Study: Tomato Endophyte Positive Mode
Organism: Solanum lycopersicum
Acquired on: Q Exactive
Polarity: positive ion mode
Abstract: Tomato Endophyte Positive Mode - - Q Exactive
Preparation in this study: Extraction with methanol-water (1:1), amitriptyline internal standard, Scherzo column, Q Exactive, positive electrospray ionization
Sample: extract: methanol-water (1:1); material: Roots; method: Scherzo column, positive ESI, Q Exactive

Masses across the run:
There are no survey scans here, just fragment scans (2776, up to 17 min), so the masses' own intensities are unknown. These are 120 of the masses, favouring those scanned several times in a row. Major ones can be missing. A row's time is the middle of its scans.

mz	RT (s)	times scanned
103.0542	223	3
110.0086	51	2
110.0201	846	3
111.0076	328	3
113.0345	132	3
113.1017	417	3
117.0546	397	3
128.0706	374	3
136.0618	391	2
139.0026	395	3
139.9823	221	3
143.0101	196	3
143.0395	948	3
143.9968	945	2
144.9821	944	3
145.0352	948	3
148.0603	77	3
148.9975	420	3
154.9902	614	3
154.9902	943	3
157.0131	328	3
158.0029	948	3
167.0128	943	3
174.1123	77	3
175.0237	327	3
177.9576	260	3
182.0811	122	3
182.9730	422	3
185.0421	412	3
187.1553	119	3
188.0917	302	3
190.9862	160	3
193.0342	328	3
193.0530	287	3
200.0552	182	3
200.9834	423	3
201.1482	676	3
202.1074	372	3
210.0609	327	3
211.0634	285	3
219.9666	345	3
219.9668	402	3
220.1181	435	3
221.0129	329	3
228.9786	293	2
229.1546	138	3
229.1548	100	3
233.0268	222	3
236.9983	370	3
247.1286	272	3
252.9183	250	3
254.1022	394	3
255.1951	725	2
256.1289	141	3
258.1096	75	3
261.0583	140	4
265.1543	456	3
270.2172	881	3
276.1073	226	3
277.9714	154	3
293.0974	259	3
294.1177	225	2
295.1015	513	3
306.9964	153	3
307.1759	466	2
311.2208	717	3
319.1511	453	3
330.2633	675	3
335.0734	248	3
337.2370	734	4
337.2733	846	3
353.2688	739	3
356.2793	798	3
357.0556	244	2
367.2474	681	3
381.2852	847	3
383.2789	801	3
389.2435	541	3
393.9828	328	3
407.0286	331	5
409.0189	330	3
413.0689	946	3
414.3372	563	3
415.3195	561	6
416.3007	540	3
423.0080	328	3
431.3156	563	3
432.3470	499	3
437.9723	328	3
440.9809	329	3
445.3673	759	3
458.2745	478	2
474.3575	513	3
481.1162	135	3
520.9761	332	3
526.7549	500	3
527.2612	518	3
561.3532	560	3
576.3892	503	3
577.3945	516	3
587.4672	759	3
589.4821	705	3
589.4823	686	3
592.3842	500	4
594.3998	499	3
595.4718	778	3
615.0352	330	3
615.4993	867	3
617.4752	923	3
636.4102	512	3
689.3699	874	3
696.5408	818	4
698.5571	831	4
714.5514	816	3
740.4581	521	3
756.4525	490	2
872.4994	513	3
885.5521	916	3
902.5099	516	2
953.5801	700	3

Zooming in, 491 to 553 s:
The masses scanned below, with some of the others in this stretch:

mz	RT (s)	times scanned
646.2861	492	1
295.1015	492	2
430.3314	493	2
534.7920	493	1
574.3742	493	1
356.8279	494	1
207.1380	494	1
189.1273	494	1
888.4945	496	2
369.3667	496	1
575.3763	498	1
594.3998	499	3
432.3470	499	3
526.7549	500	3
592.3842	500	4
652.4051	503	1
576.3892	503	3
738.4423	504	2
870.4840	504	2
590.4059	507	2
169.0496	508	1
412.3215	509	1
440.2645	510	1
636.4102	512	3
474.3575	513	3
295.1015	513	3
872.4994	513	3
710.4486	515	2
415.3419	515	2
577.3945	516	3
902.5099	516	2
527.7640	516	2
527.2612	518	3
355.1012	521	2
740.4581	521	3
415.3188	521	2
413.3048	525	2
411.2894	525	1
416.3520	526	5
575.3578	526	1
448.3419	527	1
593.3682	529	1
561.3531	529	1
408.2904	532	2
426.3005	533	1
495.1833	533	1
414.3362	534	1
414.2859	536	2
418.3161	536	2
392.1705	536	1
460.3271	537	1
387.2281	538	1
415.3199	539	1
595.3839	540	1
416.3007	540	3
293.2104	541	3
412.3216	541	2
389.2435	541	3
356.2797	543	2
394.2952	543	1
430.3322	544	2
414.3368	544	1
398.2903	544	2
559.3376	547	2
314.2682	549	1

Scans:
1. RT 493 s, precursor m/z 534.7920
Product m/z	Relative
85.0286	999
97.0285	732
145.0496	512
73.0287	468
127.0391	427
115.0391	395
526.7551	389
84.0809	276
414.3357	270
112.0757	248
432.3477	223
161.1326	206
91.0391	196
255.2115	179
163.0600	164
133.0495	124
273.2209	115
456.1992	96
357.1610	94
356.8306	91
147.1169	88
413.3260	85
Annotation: By mass alone: 161.1326 C12H17+, 147.1169 C11H15+, 145.0496 C6H9O4+, 127.0391 C6H7O3+, 115.0391 C5H7O3+, 112.0757 C6H10NO+, 97.0285 C5H5O2+, 91.0391 C3H7O3+, 85.0286 C4H5O2+, 84.0809 C5H10N+, 73.0287 C3H5O2+.

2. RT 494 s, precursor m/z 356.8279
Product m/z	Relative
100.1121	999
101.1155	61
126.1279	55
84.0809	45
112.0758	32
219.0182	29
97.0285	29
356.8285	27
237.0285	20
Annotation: By mass alone: 126.1279 C8H16N+, 100.1121 C6H14N+.

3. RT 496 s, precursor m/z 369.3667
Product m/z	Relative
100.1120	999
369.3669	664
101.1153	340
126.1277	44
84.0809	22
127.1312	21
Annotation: Ion formula probably C22H46N3O+. The selected precursor is its M+1 isotope peak.

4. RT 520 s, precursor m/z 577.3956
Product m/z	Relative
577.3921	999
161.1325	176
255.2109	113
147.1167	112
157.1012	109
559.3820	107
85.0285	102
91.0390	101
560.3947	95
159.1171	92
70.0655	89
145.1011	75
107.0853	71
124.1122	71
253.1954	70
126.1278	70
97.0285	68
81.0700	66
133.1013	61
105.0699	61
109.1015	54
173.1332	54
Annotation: Candidate ion formulas, none certain: C31H53N4O6+, score 0.51. The first would be C31H52N4O6 as [M+H]+. Under C31H53N4O6+: peaks explained: 255.2109 C19H27+, 253.1954 C19H25+, 173.1332 C13H17+, 161.1325 C12H17+, 159.1171 C12H15+, 157.1012 C12H13+, 147.1167 C11H15+, 145.1011 C11H13+, 133.1013 C10H13+, 126.1278 C8H16N+, 124.1122 C8H14N+, 109.1015 C8H13+, 107.0853 C8H11+, 105.0699 C8H9+, 97.0285 C5H5O2+, 91.0390 C3H7O3+, 85.0285 C4H5O2+, 81.0700 C6H9+, 70.0655 C4H8N+.

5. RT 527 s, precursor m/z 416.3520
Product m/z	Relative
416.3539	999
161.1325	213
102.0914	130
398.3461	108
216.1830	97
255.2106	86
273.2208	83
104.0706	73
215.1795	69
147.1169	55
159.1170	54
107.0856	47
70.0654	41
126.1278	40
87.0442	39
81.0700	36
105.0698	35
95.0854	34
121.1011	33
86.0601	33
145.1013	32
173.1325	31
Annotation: Likely Tomatidine, CC1CCC2(NC1)OC1CC3C4CCC5CC(O)CCC5(C)C4CCC3(C)C1C2C (C27H45NO2, [M+H]+).
Peak formulas, by exact mass:
  416.3539 = C27H46NO2+ (precursor)
  273.2208 = C19H29O+
  255.2106 = C19H27+
  215.1795 = C16H23+
  173.1325 = C13H17+
  161.1325 = C12H17+
  159.1170 = C12H15+
  147.1169 = C11H15+
  145.1013 = C11H13+
  126.1278 = C8H16N+
  121.1011 = C9H13+
  107.0856 = C8H11+
  105.0698 = C8H9+
  104.0706 = C4H10NO2+
  102.0914 = C5H12NO+
  95.0854 = C7H11+
  87.0442 = C4H7O2+
  86.0601 = C4H8NO+
  81.0700 = C6H9+
  70.0654 = C4H8N+
Structure candidates for C27H45NO2 [M+H]+, most likely first:
  Tomatidine, CC1CCC2(NC1)OC1CC3C4CCC5CC(O)CCC5(C)C4CCC3(C)C1C2C (0.86)
  something else (0.14)

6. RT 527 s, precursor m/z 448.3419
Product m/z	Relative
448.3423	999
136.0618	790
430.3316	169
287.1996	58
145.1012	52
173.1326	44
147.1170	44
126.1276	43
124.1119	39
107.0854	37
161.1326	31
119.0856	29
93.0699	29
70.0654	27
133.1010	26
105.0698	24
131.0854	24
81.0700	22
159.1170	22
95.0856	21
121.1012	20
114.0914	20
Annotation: Ion formula probably C27H46NO4+.

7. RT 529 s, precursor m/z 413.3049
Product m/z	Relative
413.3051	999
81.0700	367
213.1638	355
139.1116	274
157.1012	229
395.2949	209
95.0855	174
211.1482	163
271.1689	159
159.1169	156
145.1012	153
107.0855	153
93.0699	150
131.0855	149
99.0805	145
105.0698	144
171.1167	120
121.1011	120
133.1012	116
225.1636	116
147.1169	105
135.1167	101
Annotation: Losses from the precursor: H2O to 395.2949. By mass alone: 171.1167 C13H15+, 159.1169 C12H15+, 157.1012 C12H13+, 147.1169 C11H15+, 145.1012 C11H13+, 139.1116 C9H15O+, 135.1167 C10H15+, 133.1012 C10H13+, 131.0855 C10H11+, 121.1011 C9H13+, 107.0855 C8H11+, 105.0698 C8H9+, 99.0805 C6H11O+, 95.0855 C7H11+, 93.0699 C7H9+, 81.0700 C6H9+.

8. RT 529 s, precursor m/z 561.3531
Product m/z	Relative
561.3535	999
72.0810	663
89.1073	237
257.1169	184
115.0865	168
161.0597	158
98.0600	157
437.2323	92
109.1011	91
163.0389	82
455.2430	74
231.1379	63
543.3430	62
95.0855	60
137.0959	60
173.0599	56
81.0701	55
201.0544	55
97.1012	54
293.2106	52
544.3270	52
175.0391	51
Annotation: Ion formula C31H49N2O7+; adduct and structure open.
Peak formulas, by exact mass:
  561.3535 = C31H49N2O7+ (precursor)
  544.3270 = C31H46NO7+ loss of NH3
  543.3430 = C31H47N2O6+ loss of H2O
  293.2106 = C18H29O3+
  257.1169 = C16H17O3+
  231.1379 = C15H19O2+
  201.0544 = C12H9O3+
  175.0391 = C10H7O3+
  173.0599 = C11H9O2+
  163.0389 = C9H7O3+
  161.0597 = C10H9O2+
  137.0959 = C9H13O+
  115.0865 = C5H11N2O+
  109.1011 = C8H13+
  98.0600 = C5H8NO+
  97.1012 = C7H13+
  95.0855 = C7H11+
  89.1073 = C4H13N2+
  81.0701 = C6H9+
  72.0810 = C4H10N+

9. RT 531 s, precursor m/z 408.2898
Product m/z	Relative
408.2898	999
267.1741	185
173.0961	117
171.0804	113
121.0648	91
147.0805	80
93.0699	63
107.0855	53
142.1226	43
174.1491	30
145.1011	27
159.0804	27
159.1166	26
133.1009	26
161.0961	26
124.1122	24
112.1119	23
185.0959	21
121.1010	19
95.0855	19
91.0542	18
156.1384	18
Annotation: C27H38NO2+; most likely C27H37NO2 as [M+H]+. No structure assigned.
Peak formulas, by exact mass:
  408.2898 = C27H38NO2+ (precursor)
  267.1741 = C19H23O+
  185.0959 = C13H13O+
  174.1491 = C9H20NO2+
  173.0961 = C12H13O+
  171.0804 = C12H11O+
  161.0961 = C11H13O+
  159.1166 = C12H15+
  159.0804 = C11H11O+
  156.1384 = C9H18NO+
  147.0805 = C10H11O+
  145.1011 = C11H13+
  142.1226 = C8H16NO+
  133.1009 = C10H13+
  124.1122 = C8H14N+
  121.1010 = C9H13+
  121.0648 = C8H9O+
  112.1119 = C7H14N+
  107.0855 = C8H11+
  95.0855 = C7H11+
  93.0699 = C7H9+
  91.0542 = C7H7+

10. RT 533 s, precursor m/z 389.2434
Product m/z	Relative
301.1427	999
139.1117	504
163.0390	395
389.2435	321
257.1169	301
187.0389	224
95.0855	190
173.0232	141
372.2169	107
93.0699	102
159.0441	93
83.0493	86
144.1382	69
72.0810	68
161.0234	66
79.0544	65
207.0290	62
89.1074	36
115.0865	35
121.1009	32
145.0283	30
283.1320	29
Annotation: C22H33N2O4+; most likely C22H32N2O4 as [M+H]+. No structure assigned.
Peak formulas, by exact mass:
  389.2435 = C22H33N2O4+ (precursor)
  372.2169 = C22H30NO4+ loss of NH3
  301.1427 = C18H21O4+ loss of C4H12N2
  257.1169 = C16H17O3+
  187.0389 = C11H7O3+
  163.0390 = C9H7O3+
  161.0234 = C9H5O3+
  159.0441 = C10H7O2+
  144.1382 = C8H18NO+
  139.1117 = C9H15O+
  95.0855 = C7H11+
  93.0699 = C7H9+
  83.0493 = C5H7O+
  79.0544 = C6H7+
  72.0810 = C4H10N+

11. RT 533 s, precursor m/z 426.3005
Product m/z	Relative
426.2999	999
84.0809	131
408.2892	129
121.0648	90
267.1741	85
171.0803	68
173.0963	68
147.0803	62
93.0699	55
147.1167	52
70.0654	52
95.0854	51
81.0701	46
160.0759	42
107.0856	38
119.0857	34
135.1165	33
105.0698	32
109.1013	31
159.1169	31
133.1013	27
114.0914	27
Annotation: Ion formula C27H40NO3+; adduct and structure open.
Peak formulas, by exact mass:
  426.2999 = C27H40NO3+ (precursor)
  408.2892 = C27H38NO2+ loss of H2O
  267.1741 = C19H23O+
  173.0963 = C12H13O+
  171.0803 = C12H11O+
  160.0759 = C10H10NO+
  159.1169 = C12H15+
  147.1167 = C11H15+
  147.0803 = C10H11O+
  135.1165 = C10H15+
  133.1013 = C10H13+
  121.0648 = C8H9O+
  119.0857 = C9H11+
  114.0914 = C6H12NO+
  109.1013 = C8H13+
  107.0856 = C8H11+
  105.0698 = C8H9+
  95.0854 = C7H11+
  93.0699 = C7H9+
  84.0809 = C5H10N+
  81.0701 = C6H9+
  70.0654 = C4H8N+

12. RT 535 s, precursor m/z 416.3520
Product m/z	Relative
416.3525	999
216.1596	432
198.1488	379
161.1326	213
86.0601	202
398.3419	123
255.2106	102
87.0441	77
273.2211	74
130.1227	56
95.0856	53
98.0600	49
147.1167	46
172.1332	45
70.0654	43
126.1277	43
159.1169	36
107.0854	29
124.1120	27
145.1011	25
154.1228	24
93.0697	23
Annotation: Ion formula C27H46NO2+; adduct and structure open. Likely class: Steroids and steroid derivatives.
Peak formulas, by exact mass:
  416.3525 = C27H46NO2+ (precursor)
  398.3419 = C27H44NO+ loss of H2O
  273.2211 = C19H29O+
  255.2106 = C19H27+
  198.1488 = C11H20NO2+
  172.1332 = C9H18NO2+
  161.1326 = C12H17+
  159.1169 = C12H15+
  154.1228 = C9H16NO+
  147.1167 = C11H15+
  145.1011 = C11H13+
  130.1227 = C7H16NO+
  126.1277 = C8H16N+
  124.1120 = C8H14N+
  107.0854 = C8H11+
  98.0600 = C5H8NO+
  95.0856 = C7H11+
  93.0697 = C7H9+
  87.0441 = C4H7O2+
  86.0601 = C4H8NO+
  70.0654 = C4H8N+

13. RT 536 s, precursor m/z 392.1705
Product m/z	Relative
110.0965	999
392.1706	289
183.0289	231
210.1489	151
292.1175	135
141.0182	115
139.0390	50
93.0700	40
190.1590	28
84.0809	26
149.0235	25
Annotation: Formula only (level 4): ion C20H26NO7+; adduct uncertain.
Peak formulas, by exact mass:
  392.1706 = C20H26NO7+ (precursor)
  292.1175 = C15H18NO5+
  210.1489 = C12H20NO2+
  183.0289 = C8H7O5+
  141.0182 = C6H5O4+
  139.0390 = C7H7O3+

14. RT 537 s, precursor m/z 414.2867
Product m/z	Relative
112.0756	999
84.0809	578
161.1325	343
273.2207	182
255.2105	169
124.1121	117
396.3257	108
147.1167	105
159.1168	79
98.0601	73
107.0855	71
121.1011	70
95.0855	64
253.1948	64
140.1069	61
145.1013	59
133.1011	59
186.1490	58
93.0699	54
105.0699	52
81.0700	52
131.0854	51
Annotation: By mass alone: 161.1325 C12H17+, 159.1168 C12H15+, 147.1167 C11H15+, 145.1013 C11H13+, 140.1069 C8H14NO+, 133.1011 C10H13+, 131.0854 C10H11+, 124.1121 C8H14N+, 121.1011 C9H13+, 112.0756 C6H10NO+, 107.0855 C8H11+, 105.0699 C8H9+, 98.0601 C5H8NO+, 95.0855 C7H11+, 93.0699 C7H9+, 84.0809 C5H10N+, 81.0700 C6H9+.

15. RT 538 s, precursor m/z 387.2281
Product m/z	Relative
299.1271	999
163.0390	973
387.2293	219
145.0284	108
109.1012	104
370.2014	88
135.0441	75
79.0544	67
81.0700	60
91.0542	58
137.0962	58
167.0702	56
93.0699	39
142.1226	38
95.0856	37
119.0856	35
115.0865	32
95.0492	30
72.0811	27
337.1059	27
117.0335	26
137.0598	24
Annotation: Ion formula probably C22H31N2O4+.
Peak formulas, by exact mass:
  387.2293 = C22H31N2O4+ (precursor)
  370.2014 = C22H28NO4+ loss of NH3
  299.1271 = C18H19O4+ loss of C4H12N2
  167.0702 = C9H11O3+
  163.0390 = C9H7O3+
  145.0284 = C9H5O2+
  137.0962 = C9H13O+
  135.0441 = C8H7O2+
  109.1012 = C8H13+
  91.0542 = C7H7+
  81.0700 = C6H9+
  79.0544 = C6H7+

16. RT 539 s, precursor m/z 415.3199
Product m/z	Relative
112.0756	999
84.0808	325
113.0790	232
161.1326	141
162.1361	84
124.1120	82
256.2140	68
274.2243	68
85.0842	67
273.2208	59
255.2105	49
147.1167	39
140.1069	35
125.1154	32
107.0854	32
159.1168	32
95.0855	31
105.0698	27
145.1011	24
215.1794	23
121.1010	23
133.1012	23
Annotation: By mass alone: 161.1326 C12H17+, 124.1120 C8H14N+, 112.0756 C6H10NO+, 84.0808 C5H10N+.

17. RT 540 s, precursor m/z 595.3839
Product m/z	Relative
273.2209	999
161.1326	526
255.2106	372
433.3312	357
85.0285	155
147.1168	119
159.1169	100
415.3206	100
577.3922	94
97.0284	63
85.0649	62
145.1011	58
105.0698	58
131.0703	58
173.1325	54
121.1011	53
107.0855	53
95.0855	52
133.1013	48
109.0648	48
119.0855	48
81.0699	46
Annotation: C33H55O9+; most likely C33H54O9 as [M+H]+. No structure assigned.
Peak formulas, by exact mass:
  433.3312 = C27H45O4+
  415.3206 = C27H43O3+
  273.2209 = C19H29O+
  255.2106 = C19H27+
  173.1325 = C13H17+
  161.1326 = C12H17+
  159.1169 = C12H15+
  147.1168 = C11H15+
  145.1011 = C11H13+
  133.1013 = C10H13+
  131.0703 = C6H11O3+
  121.1011 = C9H13+
  119.0855 = C9H11+
  109.0648 = C7H9O+
  107.0855 = C8H11+
  105.0698 = C8H9+
  97.0284 = C5H5O2+
  95.0855 = C7H11+
  85.0649 = C5H9O+
  85.0285 = C4H5O2+
  81.0699 = C6H9+

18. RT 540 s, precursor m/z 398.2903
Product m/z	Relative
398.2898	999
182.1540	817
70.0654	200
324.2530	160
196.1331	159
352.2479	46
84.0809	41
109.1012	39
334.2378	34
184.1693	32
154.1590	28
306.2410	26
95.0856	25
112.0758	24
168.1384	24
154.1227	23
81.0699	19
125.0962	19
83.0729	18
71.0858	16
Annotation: Ion formula C22H40NO5+; adduct and structure open. This scan alone may not settle the call.
Peak formulas, by exact mass:
  398.2898 = C22H40NO5+ (precursor)
  352.2479 = C20H34NO4+ loss of C2H6O
  334.2378 = C20H32NO3+
  324.2530 = C19H34NO3+ loss of C3H6O2
  196.1331 = C11H18NO2+
  182.1540 = C11H20NO+
  109.1012 = C8H13+
  84.0809 = C5H10N+
  70.0654 = C4H8N+

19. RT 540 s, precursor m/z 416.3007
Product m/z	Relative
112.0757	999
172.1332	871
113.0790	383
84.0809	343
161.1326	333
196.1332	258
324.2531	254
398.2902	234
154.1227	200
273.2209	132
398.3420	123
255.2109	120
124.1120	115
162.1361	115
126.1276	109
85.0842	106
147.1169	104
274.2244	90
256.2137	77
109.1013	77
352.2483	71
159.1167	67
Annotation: Ion formula probably C22H42NO6+. This ion alone may not settle the call.
Peak formulas, by exact mass:
  398.2902 = C22H40NO5+ loss of H2O
  352.2483 = C20H34NO4+
  324.2531 = C19H34NO3+ loss of C3H8O3
  273.2209 = C19H29O+
  255.2109 = C19H27+
  196.1332 = C11H18NO2+
  172.1332 = C9H18NO2+
  161.1326 = C12H17+
  159.1167 = C12H15+
  154.1227 = C9H16NO+
  147.1169 = C11H15+
  126.1276 = C8H16N+
  124.1120 = C8H14N+
  112.0757 = C6H10NO+
  109.1013 = C8H13+
  84.0809 = C5H10N+

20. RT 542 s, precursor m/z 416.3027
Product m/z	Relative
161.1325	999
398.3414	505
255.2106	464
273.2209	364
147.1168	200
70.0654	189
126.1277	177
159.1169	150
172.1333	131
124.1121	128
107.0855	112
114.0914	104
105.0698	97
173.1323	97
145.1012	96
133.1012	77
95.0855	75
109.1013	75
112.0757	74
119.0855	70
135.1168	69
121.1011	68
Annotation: By mass alone: 173.1323 C13H17+, 172.1333 C9H18NO2+, 161.1325 C12H17+, 159.1169 C12H15+, 147.1168 C11H15+, 145.1012 C11H13+, 135.1168 C10H15+, 133.1012 C10H13+, 126.1277 C8H16N+, 124.1121 C8H14N+, 121.1011 C9H13+, 119.0855 C9H11+, 114.0914 C6H12NO+, 112.0757 C6H10NO+, 109.1013 C8H13+, 107.0855 C8H11+, 105.0698 C8H9+, 95.0855 C7H11+, 70.0654 C4H8N+.

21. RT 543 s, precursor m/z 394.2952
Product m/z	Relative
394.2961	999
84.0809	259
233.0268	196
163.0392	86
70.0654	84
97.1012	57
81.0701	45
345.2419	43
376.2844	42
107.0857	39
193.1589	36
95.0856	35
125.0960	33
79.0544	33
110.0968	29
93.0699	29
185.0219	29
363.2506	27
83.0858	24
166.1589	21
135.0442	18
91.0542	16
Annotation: Losses from the precursor: H2O to 376.2844. By mass alone: 166.1589 C11H20N+, 125.0960 C8H13O+, 110.0968 C7H12N+, 107.0857 C8H11+, 97.1012 C7H13+, 95.0856 C7H11+, 93.0699 C7H9+, 91.0542 C7H7+, 84.0809 C5H10N+, 83.0858 C6H11+, 81.0701 C6H9+, 79.0544 C6H7+, 70.0654 C4H8N+.

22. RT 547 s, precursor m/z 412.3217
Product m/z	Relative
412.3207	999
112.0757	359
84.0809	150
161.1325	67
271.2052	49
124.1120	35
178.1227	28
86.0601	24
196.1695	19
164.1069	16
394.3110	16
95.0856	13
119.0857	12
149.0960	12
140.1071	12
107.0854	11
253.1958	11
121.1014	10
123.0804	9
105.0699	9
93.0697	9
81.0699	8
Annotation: Ion formula C27H42NO2+; adduct and structure open.
Peak formulas, by exact mass:
  412.3207 = C27H42NO2+ (precursor)
  394.3110 = C27H40NO+ loss of H2O
  271.2052 = C19H27O+
  196.1695 = C12H22NO+
  178.1227 = C11H16NO+
  164.1069 = C10H14NO+
  161.1325 = C12H17+
  124.1120 = C8H14N+
  112.0757 = C6H10NO+
  86.0601 = C4H8NO+
  84.0809 = C5H10N+

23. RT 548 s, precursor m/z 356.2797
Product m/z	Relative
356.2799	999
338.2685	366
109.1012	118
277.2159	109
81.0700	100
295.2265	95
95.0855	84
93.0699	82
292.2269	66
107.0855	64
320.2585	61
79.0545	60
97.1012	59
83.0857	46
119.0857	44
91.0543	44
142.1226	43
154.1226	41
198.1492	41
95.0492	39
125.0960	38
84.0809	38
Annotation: Ion formula C20H38NO4+; adduct and structure open.
Peak formulas, by exact mass:
  356.2799 = C20H38NO4+ (precursor)
  338.2685 = C20H36NO3+ loss of H2O
  320.2585 = C20H34NO2+ loss of 2 H2O
  295.2265 = C18H31O3+ loss of C2H7NO
  292.2269 = C18H30NO2+
  277.2159 = C18H29O2+
  198.1492 = C11H20NO2+
  154.1226 = C9H16NO+
  142.1226 = C8H16NO+
  125.0960 = C8H13O+
  119.0857 = C9H11+
  109.1012 = C8H13+
  107.0855 = C8H11+
  97.1012 = C7H13+
  95.0855 = C7H11+
  95.0492 = C6H7O+
  93.0699 = C7H9+
  91.0543 = C7H7+
  84.0809 = C5H10N+
  83.0857 = C6H11+
  81.0700 = C6H9+
  79.0545 = C6H7+

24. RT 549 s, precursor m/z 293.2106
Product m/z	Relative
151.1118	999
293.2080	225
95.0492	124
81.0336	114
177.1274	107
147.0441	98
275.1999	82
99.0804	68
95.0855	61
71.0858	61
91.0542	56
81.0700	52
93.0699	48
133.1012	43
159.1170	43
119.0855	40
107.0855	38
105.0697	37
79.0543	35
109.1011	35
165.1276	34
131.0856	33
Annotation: Ion formula C18H29O3+; adduct and structure open.
Peak formulas, by exact mass:
  293.2080 = C18H29O3+ (precursor)
  275.1999 = C18H27O2+ loss of H2O
  177.1274 = C12H17O+
  159.1170 = C12H15+
  151.1118 = C10H15O+
  147.0441 = C9H7O2+
  133.1012 = C10H13+
  99.0804 = C6H11O+
  95.0855 = C7H11+
  95.0492 = C6H7O+
  93.0699 = C7H9+
  91.0542 = C7H7+
  81.0700 = C6H9+
  81.0336 = C5H5O+
  71.0858 = C5H11+

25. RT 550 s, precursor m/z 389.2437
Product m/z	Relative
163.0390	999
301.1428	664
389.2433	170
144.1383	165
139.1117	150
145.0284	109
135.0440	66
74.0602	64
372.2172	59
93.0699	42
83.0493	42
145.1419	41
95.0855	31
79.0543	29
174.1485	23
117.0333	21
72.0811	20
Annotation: C22H33N2O4+; most likely C22H32N2O4 as [M+H]+. No structure assigned.
Peak formulas, by exact mass:
  389.2433 = C22H33N2O4+ (precursor)
  372.2172 = C22H30NO4+ loss of NH3
  301.1428 = C18H21O4+ loss of C4H12N2
  163.0390 = C9H7O3+
  145.0284 = C9H5O2+
  144.1383 = C8H18NO+
  139.1117 = C9H15O+
  135.0440 = C8H7O2+
  93.0699 = C7H9+
  83.0493 = C5H7O+
  74.0602 = C3H8NO+

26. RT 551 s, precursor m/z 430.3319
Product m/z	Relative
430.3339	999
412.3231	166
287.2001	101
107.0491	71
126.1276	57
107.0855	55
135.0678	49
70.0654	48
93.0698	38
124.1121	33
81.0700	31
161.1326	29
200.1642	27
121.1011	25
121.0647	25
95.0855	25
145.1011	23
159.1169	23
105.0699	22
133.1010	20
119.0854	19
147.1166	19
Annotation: C27H44NO3+; most likely C27H43NO3 as [M+H]+. No structure assigned. Likely class: Steroids and steroid derivatives.
Peak formulas, by exact mass:
  430.3339 = C27H44NO3+ (precursor)
  287.2001 = C19H27O2+
  200.1642 = C11H22NO2+
  161.1326 = C12H17+
  159.1169 = C12H15+
  147.1166 = C11H15+
  145.1011 = C11H13+
  135.0678 = C8H9NO+•
  133.1010 = C10H13+
  126.1276 = C8H16N+
  124.1121 = C8H14N+
  121.1011 = C9H13+
  121.0647 = C8H9O+
  119.0854 = C9H11+
  107.0855 = C8H11+
  107.0491 = C7H7O+
  105.0699 = C8H9+
  95.0855 = C7H11+
  93.0698 = C7H9+
  81.0700 = C6H9+
  70.0654 = C4H8N+
Structure candidates for C27H43NO3 [M+H]+, most likely first:
  CC1CCC2(NC1)OC1CC3C4CC=C5CC(O)CCC5(C)C4(O)CCC3(C)C1C2C (0.07)
  CC1CCC2(NC1)OC1C(O)C3C4CCC5CCC=C(O)C5(C)C4CCC3(C)C1C2C (0.06)
  CC1CCC2(NC1)OC1CC3C4CC(=O)C5CC(O)CCC5(C)C4CCC3(C)C1C2C (in silico) (0.04)
  CC1CCC2(NC1)OC1CC3C4CCC5CC(=O)C(O)CC5(C)C4CCC3(C)C1C2C (in silico) (0.03)
  something else (0.80)

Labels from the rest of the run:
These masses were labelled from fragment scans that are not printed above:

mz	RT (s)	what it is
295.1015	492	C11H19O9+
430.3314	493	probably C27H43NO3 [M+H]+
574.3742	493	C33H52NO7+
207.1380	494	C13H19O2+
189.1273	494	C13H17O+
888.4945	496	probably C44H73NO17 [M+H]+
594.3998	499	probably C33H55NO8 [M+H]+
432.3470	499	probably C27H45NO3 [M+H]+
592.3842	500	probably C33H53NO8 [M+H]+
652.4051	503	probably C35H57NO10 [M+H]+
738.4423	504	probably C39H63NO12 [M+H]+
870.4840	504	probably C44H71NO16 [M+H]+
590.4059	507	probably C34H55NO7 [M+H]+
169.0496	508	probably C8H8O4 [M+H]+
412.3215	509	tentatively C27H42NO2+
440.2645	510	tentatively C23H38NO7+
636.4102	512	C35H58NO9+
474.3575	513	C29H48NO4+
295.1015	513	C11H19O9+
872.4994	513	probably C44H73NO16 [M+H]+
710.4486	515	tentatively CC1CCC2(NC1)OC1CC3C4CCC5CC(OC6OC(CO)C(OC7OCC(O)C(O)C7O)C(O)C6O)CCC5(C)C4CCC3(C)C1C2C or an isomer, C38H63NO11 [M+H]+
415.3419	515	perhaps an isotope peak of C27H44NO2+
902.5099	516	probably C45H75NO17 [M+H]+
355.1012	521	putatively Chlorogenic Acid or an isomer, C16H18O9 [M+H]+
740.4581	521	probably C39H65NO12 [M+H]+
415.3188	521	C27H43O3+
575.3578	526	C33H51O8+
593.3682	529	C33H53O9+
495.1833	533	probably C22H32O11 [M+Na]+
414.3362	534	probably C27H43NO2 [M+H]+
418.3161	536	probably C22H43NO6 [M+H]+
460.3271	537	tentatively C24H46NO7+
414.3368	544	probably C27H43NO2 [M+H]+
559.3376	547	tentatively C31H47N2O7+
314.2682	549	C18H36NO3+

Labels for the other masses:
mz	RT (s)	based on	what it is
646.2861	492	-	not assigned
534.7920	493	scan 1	not assigned
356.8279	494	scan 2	not assigned
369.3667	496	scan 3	perhaps an isotope peak of C22H46N3O+
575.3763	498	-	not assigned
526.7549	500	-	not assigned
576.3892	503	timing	probably [M+H-H2O]+ of the molecule that gives 594.3998 (C33H55NO8)
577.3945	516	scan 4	not assigned
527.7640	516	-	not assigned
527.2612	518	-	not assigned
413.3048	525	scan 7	not assigned
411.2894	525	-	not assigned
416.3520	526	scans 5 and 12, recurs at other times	likely Tomatidine, C27H45NO2 [M+H]+ (perhaps background, or a peak's tail)
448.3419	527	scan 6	tentatively C27H46NO4+
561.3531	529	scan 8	C31H49N2O7+
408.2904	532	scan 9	probably C27H37NO2 [M+H]+
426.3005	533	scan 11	C27H40NO3+
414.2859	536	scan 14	not assigned
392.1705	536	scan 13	C20H26NO7+
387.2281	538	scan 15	tentatively C22H31N2O4+
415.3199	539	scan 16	not assigned
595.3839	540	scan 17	probably C33H54O9 [M+H]+
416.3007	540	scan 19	tentatively C22H42NO6+
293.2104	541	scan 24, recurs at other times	C18H29O3+ (perhaps background, or a peak's tail)
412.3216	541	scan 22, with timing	probably [M+H-H2O]+ of the molecule that gives 430.3322 (C27H43NO3)
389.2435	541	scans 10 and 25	probably C22H32N2O4 [M+H]+
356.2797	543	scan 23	C20H38NO4+
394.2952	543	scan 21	not assigned
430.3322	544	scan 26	probably C27H43NO3 [M+H]+
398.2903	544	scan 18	probably C22H40NO5+, in a PEG-type series, so probably a contaminant

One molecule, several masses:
- At 499 s, 2 masses probably come from one molecule, C33H55NO8: 594.3998 [M+H]+ and 576.3892 [M+H-H2O]+.
- At 544 s, 2 masses probably come from one molecule, C27H43NO3: 430.3322 [M+H]+ and 412.3216 [M+H-H2O]+.